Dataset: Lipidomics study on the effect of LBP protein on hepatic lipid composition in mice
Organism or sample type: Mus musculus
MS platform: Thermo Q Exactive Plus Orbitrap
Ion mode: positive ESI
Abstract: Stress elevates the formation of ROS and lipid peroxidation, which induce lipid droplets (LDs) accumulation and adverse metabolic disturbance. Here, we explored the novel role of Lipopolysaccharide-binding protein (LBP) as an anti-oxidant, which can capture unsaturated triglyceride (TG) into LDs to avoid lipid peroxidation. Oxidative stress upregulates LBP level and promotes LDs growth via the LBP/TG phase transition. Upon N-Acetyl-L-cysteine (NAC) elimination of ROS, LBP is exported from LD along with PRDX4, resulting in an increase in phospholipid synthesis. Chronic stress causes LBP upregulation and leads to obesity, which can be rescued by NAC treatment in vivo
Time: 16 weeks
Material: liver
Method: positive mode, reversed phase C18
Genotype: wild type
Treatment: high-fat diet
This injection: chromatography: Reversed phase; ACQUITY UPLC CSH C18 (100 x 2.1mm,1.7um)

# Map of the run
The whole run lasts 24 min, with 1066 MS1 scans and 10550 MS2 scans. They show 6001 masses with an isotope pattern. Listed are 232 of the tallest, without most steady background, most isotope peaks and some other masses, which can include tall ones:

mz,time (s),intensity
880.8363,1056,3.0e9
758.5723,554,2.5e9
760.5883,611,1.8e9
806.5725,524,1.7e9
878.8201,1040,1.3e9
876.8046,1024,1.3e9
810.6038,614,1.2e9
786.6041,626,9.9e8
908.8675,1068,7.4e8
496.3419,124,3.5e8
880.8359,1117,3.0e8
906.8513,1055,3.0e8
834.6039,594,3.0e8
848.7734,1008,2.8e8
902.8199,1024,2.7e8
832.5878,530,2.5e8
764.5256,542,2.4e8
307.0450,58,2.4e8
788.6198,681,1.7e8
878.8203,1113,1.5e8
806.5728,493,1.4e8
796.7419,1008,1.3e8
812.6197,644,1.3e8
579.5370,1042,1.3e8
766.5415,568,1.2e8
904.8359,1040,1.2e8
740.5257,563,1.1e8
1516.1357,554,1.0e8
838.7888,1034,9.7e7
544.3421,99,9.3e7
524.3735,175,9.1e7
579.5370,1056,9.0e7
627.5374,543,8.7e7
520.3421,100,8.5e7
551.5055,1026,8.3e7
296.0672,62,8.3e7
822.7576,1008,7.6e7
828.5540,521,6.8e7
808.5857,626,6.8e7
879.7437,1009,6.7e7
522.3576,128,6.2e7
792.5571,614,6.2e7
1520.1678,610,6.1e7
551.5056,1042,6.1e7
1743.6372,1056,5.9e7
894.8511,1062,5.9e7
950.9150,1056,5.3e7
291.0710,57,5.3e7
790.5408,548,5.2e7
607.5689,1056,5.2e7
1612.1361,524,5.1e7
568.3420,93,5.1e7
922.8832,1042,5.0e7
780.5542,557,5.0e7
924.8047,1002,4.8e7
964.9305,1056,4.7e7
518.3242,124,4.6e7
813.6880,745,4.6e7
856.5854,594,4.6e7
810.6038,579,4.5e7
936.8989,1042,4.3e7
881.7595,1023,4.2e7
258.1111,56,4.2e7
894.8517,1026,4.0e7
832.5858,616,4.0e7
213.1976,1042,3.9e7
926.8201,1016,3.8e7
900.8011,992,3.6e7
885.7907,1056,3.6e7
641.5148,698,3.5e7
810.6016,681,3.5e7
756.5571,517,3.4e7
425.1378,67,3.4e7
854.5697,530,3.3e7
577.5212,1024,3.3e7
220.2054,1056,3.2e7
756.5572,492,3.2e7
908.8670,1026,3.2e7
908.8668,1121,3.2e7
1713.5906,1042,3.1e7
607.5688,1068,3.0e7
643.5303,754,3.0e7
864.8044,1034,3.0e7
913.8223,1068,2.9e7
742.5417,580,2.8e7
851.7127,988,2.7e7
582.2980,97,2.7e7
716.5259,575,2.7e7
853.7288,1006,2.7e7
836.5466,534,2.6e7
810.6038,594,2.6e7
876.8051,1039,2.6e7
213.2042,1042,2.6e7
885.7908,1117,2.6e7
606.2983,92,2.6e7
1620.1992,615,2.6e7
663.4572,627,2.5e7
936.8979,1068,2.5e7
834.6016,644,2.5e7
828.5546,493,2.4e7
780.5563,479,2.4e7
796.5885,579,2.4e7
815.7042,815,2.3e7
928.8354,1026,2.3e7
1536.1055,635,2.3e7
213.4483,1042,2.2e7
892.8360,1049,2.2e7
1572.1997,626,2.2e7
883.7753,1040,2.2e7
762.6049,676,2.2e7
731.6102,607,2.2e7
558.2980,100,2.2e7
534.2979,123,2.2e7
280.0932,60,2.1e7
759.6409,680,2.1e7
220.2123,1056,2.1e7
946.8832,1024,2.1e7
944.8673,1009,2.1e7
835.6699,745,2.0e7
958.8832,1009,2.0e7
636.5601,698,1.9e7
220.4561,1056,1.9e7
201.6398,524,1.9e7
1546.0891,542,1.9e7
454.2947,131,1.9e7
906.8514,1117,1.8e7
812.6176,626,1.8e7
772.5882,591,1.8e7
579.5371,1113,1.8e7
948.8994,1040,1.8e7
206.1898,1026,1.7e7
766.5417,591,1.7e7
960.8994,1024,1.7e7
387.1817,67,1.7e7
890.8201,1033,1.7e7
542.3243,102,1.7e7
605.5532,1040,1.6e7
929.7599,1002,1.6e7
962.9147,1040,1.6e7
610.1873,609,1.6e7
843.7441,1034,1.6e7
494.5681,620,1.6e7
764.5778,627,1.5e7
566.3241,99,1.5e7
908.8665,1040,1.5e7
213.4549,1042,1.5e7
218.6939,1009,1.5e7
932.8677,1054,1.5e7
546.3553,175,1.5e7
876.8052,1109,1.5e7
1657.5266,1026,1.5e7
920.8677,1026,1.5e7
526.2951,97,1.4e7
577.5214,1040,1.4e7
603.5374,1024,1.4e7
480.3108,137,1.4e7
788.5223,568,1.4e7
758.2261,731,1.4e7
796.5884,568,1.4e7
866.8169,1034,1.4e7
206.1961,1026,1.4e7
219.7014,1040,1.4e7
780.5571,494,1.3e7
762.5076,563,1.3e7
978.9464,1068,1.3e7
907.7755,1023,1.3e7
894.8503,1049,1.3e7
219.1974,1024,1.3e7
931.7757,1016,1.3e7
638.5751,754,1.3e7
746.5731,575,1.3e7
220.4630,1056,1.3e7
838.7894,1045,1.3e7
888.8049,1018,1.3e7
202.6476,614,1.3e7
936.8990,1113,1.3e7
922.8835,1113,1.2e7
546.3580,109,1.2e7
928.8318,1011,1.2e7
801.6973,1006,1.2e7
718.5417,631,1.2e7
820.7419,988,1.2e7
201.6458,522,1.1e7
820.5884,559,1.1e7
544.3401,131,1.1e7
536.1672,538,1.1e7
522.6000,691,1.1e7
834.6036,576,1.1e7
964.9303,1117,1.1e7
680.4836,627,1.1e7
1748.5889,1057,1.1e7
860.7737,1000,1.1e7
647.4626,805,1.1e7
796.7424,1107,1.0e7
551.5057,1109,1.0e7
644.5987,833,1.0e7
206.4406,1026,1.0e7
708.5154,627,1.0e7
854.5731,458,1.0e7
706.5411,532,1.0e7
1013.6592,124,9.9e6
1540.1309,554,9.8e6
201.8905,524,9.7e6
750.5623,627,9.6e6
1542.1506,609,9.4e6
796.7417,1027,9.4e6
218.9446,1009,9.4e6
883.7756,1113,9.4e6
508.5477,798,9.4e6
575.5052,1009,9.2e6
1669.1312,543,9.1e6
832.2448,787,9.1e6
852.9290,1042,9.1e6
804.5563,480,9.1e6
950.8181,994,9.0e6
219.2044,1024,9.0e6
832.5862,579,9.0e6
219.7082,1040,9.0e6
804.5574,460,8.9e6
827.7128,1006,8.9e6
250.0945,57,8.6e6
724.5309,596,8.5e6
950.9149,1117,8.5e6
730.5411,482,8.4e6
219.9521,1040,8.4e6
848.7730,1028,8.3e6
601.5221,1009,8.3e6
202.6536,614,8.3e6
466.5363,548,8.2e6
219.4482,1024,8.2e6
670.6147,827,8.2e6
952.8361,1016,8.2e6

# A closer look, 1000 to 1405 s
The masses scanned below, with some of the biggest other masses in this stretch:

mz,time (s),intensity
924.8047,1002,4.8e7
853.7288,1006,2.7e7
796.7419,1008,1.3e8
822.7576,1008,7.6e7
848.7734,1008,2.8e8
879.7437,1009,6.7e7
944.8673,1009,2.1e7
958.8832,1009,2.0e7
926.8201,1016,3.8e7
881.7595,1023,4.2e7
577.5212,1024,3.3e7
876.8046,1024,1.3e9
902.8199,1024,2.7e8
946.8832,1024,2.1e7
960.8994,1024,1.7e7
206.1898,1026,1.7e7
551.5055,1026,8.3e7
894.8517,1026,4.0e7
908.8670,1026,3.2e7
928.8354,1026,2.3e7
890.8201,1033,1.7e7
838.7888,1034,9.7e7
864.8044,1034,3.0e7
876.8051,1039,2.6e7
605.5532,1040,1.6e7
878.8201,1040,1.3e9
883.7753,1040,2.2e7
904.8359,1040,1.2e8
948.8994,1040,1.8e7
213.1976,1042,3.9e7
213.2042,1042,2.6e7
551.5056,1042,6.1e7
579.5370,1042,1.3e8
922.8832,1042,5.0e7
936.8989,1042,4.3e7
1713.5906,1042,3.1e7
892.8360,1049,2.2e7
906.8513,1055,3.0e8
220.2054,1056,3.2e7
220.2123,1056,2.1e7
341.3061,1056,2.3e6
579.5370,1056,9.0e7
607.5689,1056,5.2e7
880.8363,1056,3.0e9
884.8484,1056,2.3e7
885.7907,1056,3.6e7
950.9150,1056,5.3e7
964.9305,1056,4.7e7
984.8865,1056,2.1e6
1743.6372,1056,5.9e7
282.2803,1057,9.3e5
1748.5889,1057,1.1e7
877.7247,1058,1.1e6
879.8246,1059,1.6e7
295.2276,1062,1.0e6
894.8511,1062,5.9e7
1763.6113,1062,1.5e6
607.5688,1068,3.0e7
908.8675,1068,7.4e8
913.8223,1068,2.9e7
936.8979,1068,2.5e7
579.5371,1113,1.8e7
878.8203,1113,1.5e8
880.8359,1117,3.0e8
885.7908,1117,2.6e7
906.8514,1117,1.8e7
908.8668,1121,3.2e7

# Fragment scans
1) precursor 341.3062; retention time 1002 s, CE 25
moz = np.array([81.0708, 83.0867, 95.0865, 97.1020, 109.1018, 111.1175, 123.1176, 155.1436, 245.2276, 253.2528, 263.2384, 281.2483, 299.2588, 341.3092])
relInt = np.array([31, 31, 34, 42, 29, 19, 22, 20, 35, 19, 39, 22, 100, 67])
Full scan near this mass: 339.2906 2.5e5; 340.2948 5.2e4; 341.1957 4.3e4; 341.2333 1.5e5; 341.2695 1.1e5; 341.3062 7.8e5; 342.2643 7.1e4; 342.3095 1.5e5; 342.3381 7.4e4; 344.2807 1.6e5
C21H41O3+; most likely C21H40O3 as [M+H]+. No structure assigned.
Peaks: 81.0708 = C6H9+ | 83.0867 = C6H11+ | 95.0865 = C7H11+ | 97.1020 = C7H13+ | 109.1018 = C8H13+ | 111.1175 = C8H15+ | 123.1176 = C9H15+ | 155.1436 = C10H19O+ | 245.2276 = C18H29+ | 263.2384 = C18H31O+ | 341.3092 = C21H41O3+ precursor

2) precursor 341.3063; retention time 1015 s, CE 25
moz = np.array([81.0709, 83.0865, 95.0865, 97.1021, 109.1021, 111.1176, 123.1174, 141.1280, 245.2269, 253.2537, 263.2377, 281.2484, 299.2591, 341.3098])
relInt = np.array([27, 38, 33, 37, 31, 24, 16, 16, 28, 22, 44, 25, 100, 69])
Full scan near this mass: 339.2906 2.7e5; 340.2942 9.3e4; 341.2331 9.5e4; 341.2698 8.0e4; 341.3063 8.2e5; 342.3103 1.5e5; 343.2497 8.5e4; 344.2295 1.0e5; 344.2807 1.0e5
C21H41O3+; most likely C21H40O3 as [M+H]+. No structure assigned.
Peaks: 81.0709 = C6H9+ | 83.0865 = C6H11+ | 95.0865 = C7H11+ | 97.1021 = C7H13+ | 109.1021 = C8H13+ | 111.1176 = C8H15+ | 123.1174 = C9H15+ | 141.1280 = C9H17O+ | 253.2537 = C17H33O+ (loss of C4H8O2) | 341.3098 = C21H41O3+ precursor

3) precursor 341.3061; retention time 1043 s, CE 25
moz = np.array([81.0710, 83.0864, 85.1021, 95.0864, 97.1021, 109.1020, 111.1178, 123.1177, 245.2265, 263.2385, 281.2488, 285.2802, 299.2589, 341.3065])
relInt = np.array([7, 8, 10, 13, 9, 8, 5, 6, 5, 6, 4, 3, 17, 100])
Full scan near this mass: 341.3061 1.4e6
C21H41O3+; most likely C21H40O3 as [M+H]+. No structure assigned.
Peaks: 81.0710 = C6H9+ | 83.0864 = C6H11+ | 85.1021 = C6H13+ | 95.0864 = C7H11+ | 97.1021 = C7H13+ | 109.1020 = C8H13+ | 111.1178 = C8H15+ | 123.1177 = C9H15+ | 263.2385 = C18H31O+ | 281.2488 = C18H33O2+ (loss of C3H8O) | 285.2802 = C18H37O2+ (loss of C3H4O) | 341.3065 = C21H41O3+ precursor

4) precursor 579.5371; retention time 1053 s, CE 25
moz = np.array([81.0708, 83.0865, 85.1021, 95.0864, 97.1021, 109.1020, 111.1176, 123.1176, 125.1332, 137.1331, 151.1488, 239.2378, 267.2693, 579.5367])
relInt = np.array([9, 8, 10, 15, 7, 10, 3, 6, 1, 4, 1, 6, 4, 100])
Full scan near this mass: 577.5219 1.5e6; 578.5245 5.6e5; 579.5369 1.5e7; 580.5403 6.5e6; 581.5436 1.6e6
C37H71O4+; most likely C37H72O5 as [M+H-H2O]+. No structure assigned.
Peaks: 81.0708 = C6H9+ | 83.0865 = C6H11+ | 85.1021 = C6H13+ | 95.0864 = C7H11+ | 97.1021 = C7H13+ | 109.1020 = C8H13+ | 111.1176 = C8H15+ | 123.1176 = C9H15+ | 125.1332 = C9H17+ | 137.1331 = C10H17+ | 151.1488 = C11H19+ | 579.5367 = C37H71O4+ precursor

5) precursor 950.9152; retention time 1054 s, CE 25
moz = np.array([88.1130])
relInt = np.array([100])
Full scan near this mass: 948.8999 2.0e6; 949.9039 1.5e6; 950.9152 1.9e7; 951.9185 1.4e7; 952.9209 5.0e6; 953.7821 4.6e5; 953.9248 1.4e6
Best ion formula, uncertain: C60H120NO6+. A better scan would help confirm this.

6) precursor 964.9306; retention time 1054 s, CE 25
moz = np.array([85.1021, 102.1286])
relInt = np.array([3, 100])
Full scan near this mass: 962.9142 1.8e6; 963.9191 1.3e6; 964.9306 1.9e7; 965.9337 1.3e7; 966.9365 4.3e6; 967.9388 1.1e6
Best ion formula, uncertain: C61H122NO6+. A better scan would help confirm this.

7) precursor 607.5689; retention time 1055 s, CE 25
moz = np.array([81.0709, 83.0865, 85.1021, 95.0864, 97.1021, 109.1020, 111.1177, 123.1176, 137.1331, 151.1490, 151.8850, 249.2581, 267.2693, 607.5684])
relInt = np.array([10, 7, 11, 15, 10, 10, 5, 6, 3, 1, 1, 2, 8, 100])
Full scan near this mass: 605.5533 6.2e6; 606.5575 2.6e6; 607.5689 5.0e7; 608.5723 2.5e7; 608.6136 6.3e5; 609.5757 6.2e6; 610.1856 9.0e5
Composition C39H75O4+; not identified further.
Peaks: 81.0709 = C6H9+ | 83.0865 = C6H11+ | 85.1021 = C6H13+ | 95.0864 = C7H11+ | 97.1021 = C7H13+ | 109.1020 = C8H13+ | 111.1177 = C8H15+ | 123.1176 = C9H15+ | 137.1331 = C10H17+ | 151.1490 = C11H19+ | 607.5684 = C39H75O4+ precursor

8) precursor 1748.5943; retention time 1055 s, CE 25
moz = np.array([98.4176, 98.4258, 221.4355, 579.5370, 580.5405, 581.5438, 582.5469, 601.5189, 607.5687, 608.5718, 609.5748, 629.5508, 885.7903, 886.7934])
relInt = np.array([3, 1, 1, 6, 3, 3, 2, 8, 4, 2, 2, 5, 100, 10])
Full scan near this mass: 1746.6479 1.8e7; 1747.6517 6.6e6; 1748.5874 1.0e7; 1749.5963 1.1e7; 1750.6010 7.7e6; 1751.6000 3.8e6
Composition C110H212NaO12+; not identified further. This ion alone may not settle the call. Much of the strong signal is not assigned to this ion.

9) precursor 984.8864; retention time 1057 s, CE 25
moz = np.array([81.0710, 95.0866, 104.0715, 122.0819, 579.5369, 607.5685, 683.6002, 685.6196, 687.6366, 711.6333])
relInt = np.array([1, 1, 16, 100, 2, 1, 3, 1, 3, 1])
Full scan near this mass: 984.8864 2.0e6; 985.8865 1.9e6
Low-mass fragments fit 122.0819 C4H12NO3+, 104.0715 C4H10NO2+. No formula scored well. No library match.

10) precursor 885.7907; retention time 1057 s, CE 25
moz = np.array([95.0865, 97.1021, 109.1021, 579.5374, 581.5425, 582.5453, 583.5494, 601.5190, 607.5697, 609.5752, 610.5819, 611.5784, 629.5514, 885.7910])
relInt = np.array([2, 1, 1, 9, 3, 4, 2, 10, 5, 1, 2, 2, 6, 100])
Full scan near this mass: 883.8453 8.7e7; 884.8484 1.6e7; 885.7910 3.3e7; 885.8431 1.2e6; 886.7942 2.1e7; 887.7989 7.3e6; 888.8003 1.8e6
Composition C55H106NaO6+; not identified further. Class: Glycerolipids.
Peaks: 95.0865 = C7H11+ | 97.1021 = C7H13+ | 109.1021 = C8H13+ | 583.5494 = C38H72NaO2+ | 611.5784 = C40H76NaO2+ | 629.5514 = C39H74NaO4+ | 885.7910 = C55H106NaO6+ precursor

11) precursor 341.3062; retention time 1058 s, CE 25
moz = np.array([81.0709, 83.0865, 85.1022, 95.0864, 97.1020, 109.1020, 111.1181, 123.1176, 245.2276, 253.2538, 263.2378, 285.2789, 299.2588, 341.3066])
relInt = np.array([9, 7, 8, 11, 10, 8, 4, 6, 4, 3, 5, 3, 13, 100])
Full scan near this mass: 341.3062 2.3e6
Composition C21H41O3+; not identified further. Possibly formed in the source.
Peaks: 81.0709 = C6H9+ | 83.0865 = C6H11+ | 85.1022 = C6H13+ | 95.0864 = C7H11+ | 97.1020 = C7H13+ | 109.1020 = C8H13+ | 111.1181 = C8H15+ | 123.1176 = C9H15+ | 245.2276 = C18H29+ | 253.2538 = C17H33O+ (loss of C4H8O2) | 341.3066 = C21H41O3+ precursor

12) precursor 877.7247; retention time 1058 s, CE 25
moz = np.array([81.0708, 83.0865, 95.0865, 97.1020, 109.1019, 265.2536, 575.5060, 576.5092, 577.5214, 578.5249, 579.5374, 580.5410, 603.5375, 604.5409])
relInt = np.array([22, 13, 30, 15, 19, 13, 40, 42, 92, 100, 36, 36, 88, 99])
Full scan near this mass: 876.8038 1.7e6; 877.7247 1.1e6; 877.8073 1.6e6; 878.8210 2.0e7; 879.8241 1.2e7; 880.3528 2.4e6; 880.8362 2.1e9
Low-mass fragments fit 109.1019 C8H13+, 97.1020 C7H13+, 95.0865 C7H11+, 83.0865 C6H11+, 81.0708 C6H9+. No formula scored well. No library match. The spectrum may be mixed.

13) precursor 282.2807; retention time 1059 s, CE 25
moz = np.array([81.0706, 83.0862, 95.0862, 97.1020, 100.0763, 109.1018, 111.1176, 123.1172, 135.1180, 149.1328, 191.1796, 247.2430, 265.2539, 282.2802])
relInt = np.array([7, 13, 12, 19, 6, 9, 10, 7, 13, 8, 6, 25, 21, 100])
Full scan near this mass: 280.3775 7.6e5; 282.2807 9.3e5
Composition C18H36NO+; not identified further.
Peaks: 81.0706 = C6H9+ | 83.0862 = C6H11+ | 95.0862 = C7H11+ | 97.1020 = C7H13+ | 100.0763 = C5H10NO+ | 109.1018 = C8H13+ | 111.1176 = C8H15+ | 123.1172 = C9H15+ | 135.1180 = C10H15+ | 149.1328 = C11H17+ | 265.2539 = C18H33O+ (loss of NH3) | 282.2802 = C18H36NO+ precursor

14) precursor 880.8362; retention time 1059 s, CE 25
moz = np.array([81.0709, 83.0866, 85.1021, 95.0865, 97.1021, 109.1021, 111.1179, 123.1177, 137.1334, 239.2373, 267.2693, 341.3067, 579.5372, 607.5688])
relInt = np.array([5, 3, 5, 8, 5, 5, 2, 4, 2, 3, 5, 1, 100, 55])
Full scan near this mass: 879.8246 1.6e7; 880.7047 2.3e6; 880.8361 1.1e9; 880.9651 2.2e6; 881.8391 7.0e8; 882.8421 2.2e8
Elutes with scan 10, and the two masses fit one molecule, C55H106O6, as [M+Na]+ there and [M+NH4]+ here. [M+NH4]+ of TG 52:0, C55H106O6 (rule-based lipid annotation). Only the total of carbons and double bonds is known.
Peaks: 81.0709 = C6H9+ | 85.1021 = C6H13+ | 95.0865 = C7H11+ | 97.1021 = C7H13+ | 109.1021 = C8H13+ | 579.5372 = C37H71O4+ | 607.5688 = C39H75O4+

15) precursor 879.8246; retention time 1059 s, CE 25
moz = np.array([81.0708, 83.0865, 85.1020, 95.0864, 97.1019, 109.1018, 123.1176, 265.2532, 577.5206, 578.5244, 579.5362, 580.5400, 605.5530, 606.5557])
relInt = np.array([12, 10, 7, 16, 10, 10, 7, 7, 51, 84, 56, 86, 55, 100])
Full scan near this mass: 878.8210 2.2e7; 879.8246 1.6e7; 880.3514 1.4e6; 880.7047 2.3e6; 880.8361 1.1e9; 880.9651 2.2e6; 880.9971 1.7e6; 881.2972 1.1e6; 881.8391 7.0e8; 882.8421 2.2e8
Composition C55H108NO6+; not identified further. What was isolated is the M+1 isotope of that ion.

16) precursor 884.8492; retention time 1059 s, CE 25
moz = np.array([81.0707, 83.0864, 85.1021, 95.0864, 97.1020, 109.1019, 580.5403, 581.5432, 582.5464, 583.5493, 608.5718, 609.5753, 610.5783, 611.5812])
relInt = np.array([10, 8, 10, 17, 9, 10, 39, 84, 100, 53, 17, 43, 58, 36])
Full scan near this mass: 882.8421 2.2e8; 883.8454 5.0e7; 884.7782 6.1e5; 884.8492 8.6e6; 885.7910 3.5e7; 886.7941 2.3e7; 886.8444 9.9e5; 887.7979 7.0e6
Low-mass fragments fit 109.1019 C8H13+, 97.1020 C7H13+, 95.0864 C7H11+, 85.1021 C6H13+, 83.0864 C6H11+, 81.0707 C6H9+. No formula scored well. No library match.

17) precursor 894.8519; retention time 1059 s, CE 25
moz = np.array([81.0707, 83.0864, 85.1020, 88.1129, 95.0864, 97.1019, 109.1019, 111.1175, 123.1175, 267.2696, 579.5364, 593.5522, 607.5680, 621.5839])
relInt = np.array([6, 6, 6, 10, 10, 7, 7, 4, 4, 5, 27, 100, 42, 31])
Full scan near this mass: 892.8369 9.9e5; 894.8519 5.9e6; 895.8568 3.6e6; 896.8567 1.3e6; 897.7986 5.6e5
Composition C56H112NO6+; not identified further.

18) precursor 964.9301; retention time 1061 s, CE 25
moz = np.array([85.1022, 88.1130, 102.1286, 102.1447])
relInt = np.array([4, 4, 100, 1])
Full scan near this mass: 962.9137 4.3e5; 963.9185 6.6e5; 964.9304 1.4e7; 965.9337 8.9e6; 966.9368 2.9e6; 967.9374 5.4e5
Best ion formula, uncertain: C61H122NO6+. A better scan would help confirm this.
Peaks: 85.1022 = C6H13+

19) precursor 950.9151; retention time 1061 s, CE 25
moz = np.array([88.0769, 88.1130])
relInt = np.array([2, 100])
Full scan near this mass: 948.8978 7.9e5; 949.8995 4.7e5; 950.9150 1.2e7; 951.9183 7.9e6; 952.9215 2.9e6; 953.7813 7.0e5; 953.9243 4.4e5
Best ion formula, uncertain: C60H120NO6+.

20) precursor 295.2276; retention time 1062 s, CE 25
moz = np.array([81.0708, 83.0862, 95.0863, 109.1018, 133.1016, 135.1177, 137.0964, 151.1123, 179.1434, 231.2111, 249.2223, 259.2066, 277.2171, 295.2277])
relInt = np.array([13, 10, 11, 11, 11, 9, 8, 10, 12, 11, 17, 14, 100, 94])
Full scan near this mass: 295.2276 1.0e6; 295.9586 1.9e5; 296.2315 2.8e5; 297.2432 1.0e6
C18H31O3+; most likely C18H30O3 as [M+H]+. No structure assigned.

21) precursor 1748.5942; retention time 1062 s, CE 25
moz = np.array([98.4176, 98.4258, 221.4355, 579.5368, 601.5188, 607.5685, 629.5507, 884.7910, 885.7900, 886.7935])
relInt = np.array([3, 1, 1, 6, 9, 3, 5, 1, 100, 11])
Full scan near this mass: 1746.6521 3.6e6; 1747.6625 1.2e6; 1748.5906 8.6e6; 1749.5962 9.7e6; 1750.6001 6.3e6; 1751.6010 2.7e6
Appears at about the same time as scan 14, and together they fit one molecule, C55H106O6, as [M+NH4]+ there and [2M+Na]+ here. The ion is then C110H212NaO12+.

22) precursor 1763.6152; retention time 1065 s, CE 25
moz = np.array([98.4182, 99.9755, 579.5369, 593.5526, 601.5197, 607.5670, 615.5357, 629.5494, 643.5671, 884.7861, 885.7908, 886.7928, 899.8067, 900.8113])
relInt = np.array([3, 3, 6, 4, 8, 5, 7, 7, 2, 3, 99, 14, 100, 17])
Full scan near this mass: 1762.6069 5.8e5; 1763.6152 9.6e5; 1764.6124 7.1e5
Best ion formula, uncertain: C112H212NO12+. This ion alone may not settle the call. Much of the strong signal is not assigned to this ion.

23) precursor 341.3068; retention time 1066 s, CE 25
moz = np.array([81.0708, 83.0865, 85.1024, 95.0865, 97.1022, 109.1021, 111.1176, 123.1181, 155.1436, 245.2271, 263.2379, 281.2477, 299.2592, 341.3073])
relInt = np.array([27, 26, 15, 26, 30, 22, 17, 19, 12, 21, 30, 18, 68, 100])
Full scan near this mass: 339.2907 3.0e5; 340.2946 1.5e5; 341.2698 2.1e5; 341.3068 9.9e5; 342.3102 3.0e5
Composition C21H41O3+; not identified further. Possibly formed in the source.
Peaks: 81.0708 = C6H9+ | 83.0865 = C6H11+ | 85.1024 = C6H13+ | 95.0865 = C7H11+ | 97.1022 = C7H13+ | 109.1021 = C8H13+ | 111.1176 = C8H15+ | 123.1181 = C9H15+ | 155.1436 = C10H19O+ | 341.3073 = C21H41O3+ precursor

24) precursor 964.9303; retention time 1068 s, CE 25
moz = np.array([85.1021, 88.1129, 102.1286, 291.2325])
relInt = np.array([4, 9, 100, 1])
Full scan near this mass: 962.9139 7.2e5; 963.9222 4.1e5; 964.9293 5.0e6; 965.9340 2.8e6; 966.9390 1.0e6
Composition C61H122NO6+; not identified further. A better scan would help confirm this.

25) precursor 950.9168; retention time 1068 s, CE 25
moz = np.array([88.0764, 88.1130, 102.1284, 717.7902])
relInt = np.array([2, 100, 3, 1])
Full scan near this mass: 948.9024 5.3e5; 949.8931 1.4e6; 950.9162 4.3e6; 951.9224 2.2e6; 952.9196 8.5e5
Best ion formula, uncertain: C60H120NO6+.

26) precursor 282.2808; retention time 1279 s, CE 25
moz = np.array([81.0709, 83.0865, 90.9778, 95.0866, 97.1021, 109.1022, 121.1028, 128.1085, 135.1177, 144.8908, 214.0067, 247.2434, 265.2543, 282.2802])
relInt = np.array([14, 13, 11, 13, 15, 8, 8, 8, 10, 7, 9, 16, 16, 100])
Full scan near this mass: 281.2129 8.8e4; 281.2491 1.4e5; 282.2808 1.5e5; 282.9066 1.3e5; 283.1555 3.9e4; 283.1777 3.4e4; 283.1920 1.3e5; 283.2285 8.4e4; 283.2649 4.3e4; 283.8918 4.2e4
A weak lead: FA 18:1 amide, C18H35NO, [M+H]+.
Peaks: 81.0709 = C6H9+ | 83.0865 = C6H11+ | 95.0866 = C7H11+ | 97.1021 = C7H13+ | 109.1022 = C8H13+ | 121.1028 = C9H13+ | 128.1085 = C7H14NO+ | 135.1177 = C10H15+ | 247.2434 = C18H31+ (loss of H2O + NH3) | 265.2543 = C18H33O+ (loss of NH3) | 282.2802 = C18H36NO+ precursor

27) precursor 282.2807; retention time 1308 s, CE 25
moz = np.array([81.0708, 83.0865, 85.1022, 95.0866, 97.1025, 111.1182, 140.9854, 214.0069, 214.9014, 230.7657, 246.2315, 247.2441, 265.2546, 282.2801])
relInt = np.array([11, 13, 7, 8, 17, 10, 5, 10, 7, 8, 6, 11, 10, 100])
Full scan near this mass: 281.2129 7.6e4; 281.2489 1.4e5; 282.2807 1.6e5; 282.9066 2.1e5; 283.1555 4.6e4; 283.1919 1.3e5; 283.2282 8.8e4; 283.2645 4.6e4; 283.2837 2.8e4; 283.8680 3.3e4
Composition C18H36NO+; not identified further.
Peaks: 81.0708 = C6H9+ | 83.0865 = C6H11+ | 85.1022 = C6H13+ | 95.0866 = C7H11+ | 97.1025 = C7H13+ | 111.1182 = C8H15+ | 247.2441 = C18H31+ (loss of H2O + NH3) | 265.2546 = C18H33O+ (loss of NH3) | 282.2801 = C18H36NO+ precursor

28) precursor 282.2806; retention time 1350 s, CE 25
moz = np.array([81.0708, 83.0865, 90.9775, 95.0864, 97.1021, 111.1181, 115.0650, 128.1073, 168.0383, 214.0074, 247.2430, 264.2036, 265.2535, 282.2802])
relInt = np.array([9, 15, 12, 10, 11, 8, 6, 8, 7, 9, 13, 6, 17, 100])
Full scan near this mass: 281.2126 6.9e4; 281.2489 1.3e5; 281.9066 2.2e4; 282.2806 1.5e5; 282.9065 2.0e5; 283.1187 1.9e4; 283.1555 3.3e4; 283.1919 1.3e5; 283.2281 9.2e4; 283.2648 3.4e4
Composition C18H36NO+; not identified further.

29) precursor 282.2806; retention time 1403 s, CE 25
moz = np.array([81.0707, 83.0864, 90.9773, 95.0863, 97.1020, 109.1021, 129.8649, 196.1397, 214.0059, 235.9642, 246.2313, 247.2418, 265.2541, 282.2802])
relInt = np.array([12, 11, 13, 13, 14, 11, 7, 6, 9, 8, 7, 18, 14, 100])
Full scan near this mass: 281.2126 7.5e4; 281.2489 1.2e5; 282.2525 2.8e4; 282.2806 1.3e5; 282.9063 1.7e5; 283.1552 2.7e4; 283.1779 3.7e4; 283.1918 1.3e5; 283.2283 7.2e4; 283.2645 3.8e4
Composition C18H36NO+; not identified further.
Peaks: 81.0707 = C6H9+ | 83.0864 = C6H11+ | 95.0863 = C7H11+ | 97.1020 = C7H13+ | 109.1021 = C8H13+ | 265.2541 = C18H33O+ (loss of NH3) | 282.2802 = C18H36NO+ precursor

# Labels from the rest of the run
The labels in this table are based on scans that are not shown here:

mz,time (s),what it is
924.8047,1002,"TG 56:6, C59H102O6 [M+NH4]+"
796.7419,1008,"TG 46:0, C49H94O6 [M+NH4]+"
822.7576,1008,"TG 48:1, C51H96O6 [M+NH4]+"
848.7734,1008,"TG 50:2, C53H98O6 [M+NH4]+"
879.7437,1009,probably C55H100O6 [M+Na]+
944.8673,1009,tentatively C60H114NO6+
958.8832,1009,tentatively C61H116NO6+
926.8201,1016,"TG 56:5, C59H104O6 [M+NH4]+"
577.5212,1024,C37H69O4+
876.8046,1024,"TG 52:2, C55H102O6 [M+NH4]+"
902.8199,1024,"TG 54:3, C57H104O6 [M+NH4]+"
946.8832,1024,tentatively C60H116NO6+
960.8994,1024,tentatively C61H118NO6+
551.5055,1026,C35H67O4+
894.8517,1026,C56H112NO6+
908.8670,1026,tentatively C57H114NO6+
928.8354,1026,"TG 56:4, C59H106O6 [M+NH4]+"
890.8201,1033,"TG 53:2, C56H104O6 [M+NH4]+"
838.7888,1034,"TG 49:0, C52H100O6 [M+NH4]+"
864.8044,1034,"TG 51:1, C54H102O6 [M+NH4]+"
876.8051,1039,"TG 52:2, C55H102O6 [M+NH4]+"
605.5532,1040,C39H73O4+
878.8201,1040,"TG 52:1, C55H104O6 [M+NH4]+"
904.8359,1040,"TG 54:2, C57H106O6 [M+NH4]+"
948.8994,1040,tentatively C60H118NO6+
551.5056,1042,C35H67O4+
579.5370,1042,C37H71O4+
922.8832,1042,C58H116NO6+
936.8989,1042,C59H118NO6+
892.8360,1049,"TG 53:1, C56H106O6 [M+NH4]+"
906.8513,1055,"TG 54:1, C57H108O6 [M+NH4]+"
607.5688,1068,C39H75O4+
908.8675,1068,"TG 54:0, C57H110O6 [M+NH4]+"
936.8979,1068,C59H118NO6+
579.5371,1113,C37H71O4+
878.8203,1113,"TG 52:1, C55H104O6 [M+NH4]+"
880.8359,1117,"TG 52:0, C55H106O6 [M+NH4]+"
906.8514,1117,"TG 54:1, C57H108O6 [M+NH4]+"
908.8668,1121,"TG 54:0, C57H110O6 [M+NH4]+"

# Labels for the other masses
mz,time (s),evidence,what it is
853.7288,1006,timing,probably [M+Na]+ of the molecule that gives 848.7734 (TG 50:2)
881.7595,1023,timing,probably [M+Na]+ of the molecule that gives 876.8046 (TG 52:2)
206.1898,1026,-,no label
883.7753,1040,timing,probably [M+Na]+ of the molecule that gives 878.8201 (TG 52:1)
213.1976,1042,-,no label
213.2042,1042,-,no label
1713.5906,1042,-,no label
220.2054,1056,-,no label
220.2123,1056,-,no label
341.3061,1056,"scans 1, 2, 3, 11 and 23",probably C21H40O3 [M+H]+
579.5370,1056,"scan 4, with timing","C37H71O4+, probably an in-source fragment of the molecule that gives 880.8363 (TG 52:0)"
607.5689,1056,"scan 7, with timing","C39H75O4+, probably an in-source fragment of the molecule that gives 880.8363 (TG 52:0)"
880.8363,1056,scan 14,"TG 52:0, C55H106O6 [M+NH4]+"
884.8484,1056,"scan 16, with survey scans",probably an isotope peak of 880.8363
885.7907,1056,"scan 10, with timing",probably [M+Na]+ of the molecule that gives 880.8363 (TG 52:0)
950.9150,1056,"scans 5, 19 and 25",tentatively C60H120NO6+
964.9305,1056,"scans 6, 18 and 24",tentatively C61H122NO6+
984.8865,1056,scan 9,no label
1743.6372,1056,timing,probably [2M+NH4]+ of the molecule that gives 880.8363 (TG 52:0)
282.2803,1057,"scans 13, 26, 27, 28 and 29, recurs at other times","tentatively FA 18:1 amide, C18H35NO [M+H]+, usually a lab contaminant (perhaps background, or a peak's tail)"
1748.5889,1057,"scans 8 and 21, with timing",probably [2M+Na]+ of the molecule that gives 880.8363 (TG 52:0)
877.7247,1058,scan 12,no label
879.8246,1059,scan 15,perhaps an isotope peak of C55H108NO6+
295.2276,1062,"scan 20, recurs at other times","probably C18H30O3 [M+H]+ (perhaps background, or a peak's tail)"
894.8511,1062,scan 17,probably C56H112NO6+
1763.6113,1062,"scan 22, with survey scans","probably an isotope peak of 1762.6077, and not the ion that its scan alone suggests"
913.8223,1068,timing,probably [M+Na]+ of the molecule that gives 908.8675 (TG 54:0)
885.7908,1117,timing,probably [M+Na]+ of the molecule that gives 880.8359 (TG 52:0)

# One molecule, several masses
- At 1008 s, 2 masses probably come from one molecule, TG 50:2 (C53H98O6): 848.7734 [M+NH4]+ and 853.7288 [M+Na]+.
- At 1024 s, 2 masses probably come from one molecule, TG 52:2 (C55H102O6): 876.8046 [M+NH4]+ and 881.7595 [M+Na]+.
- At 1040 s, 2 masses probably come from one molecule, TG 52:1 (C55H104O6): 878.8201 [M+NH4]+ and 883.7753 [M+Na]+.
- At 1056 s, 6 masses probably come from one molecule, TG 52:0 (C55H106O6): 880.8363 [M+NH4]+, 885.7907 [M+Na]+, 1748.5889 [2M+Na]+, 1743.6372 [2M+NH4]+, 579.5370 fragment and 607.5689 fragment.
- At 1068 s, 2 masses probably come from one molecule, TG 54:0 (C57H110O6): 908.8675 [M+NH4]+ and 913.8223 [M+Na]+.
- At 1117 s, 2 masses probably come from one molecule, TG 52:0 (C55H106O6): 880.8359 [M+NH4]+ and 885.7908 [M+Na]+.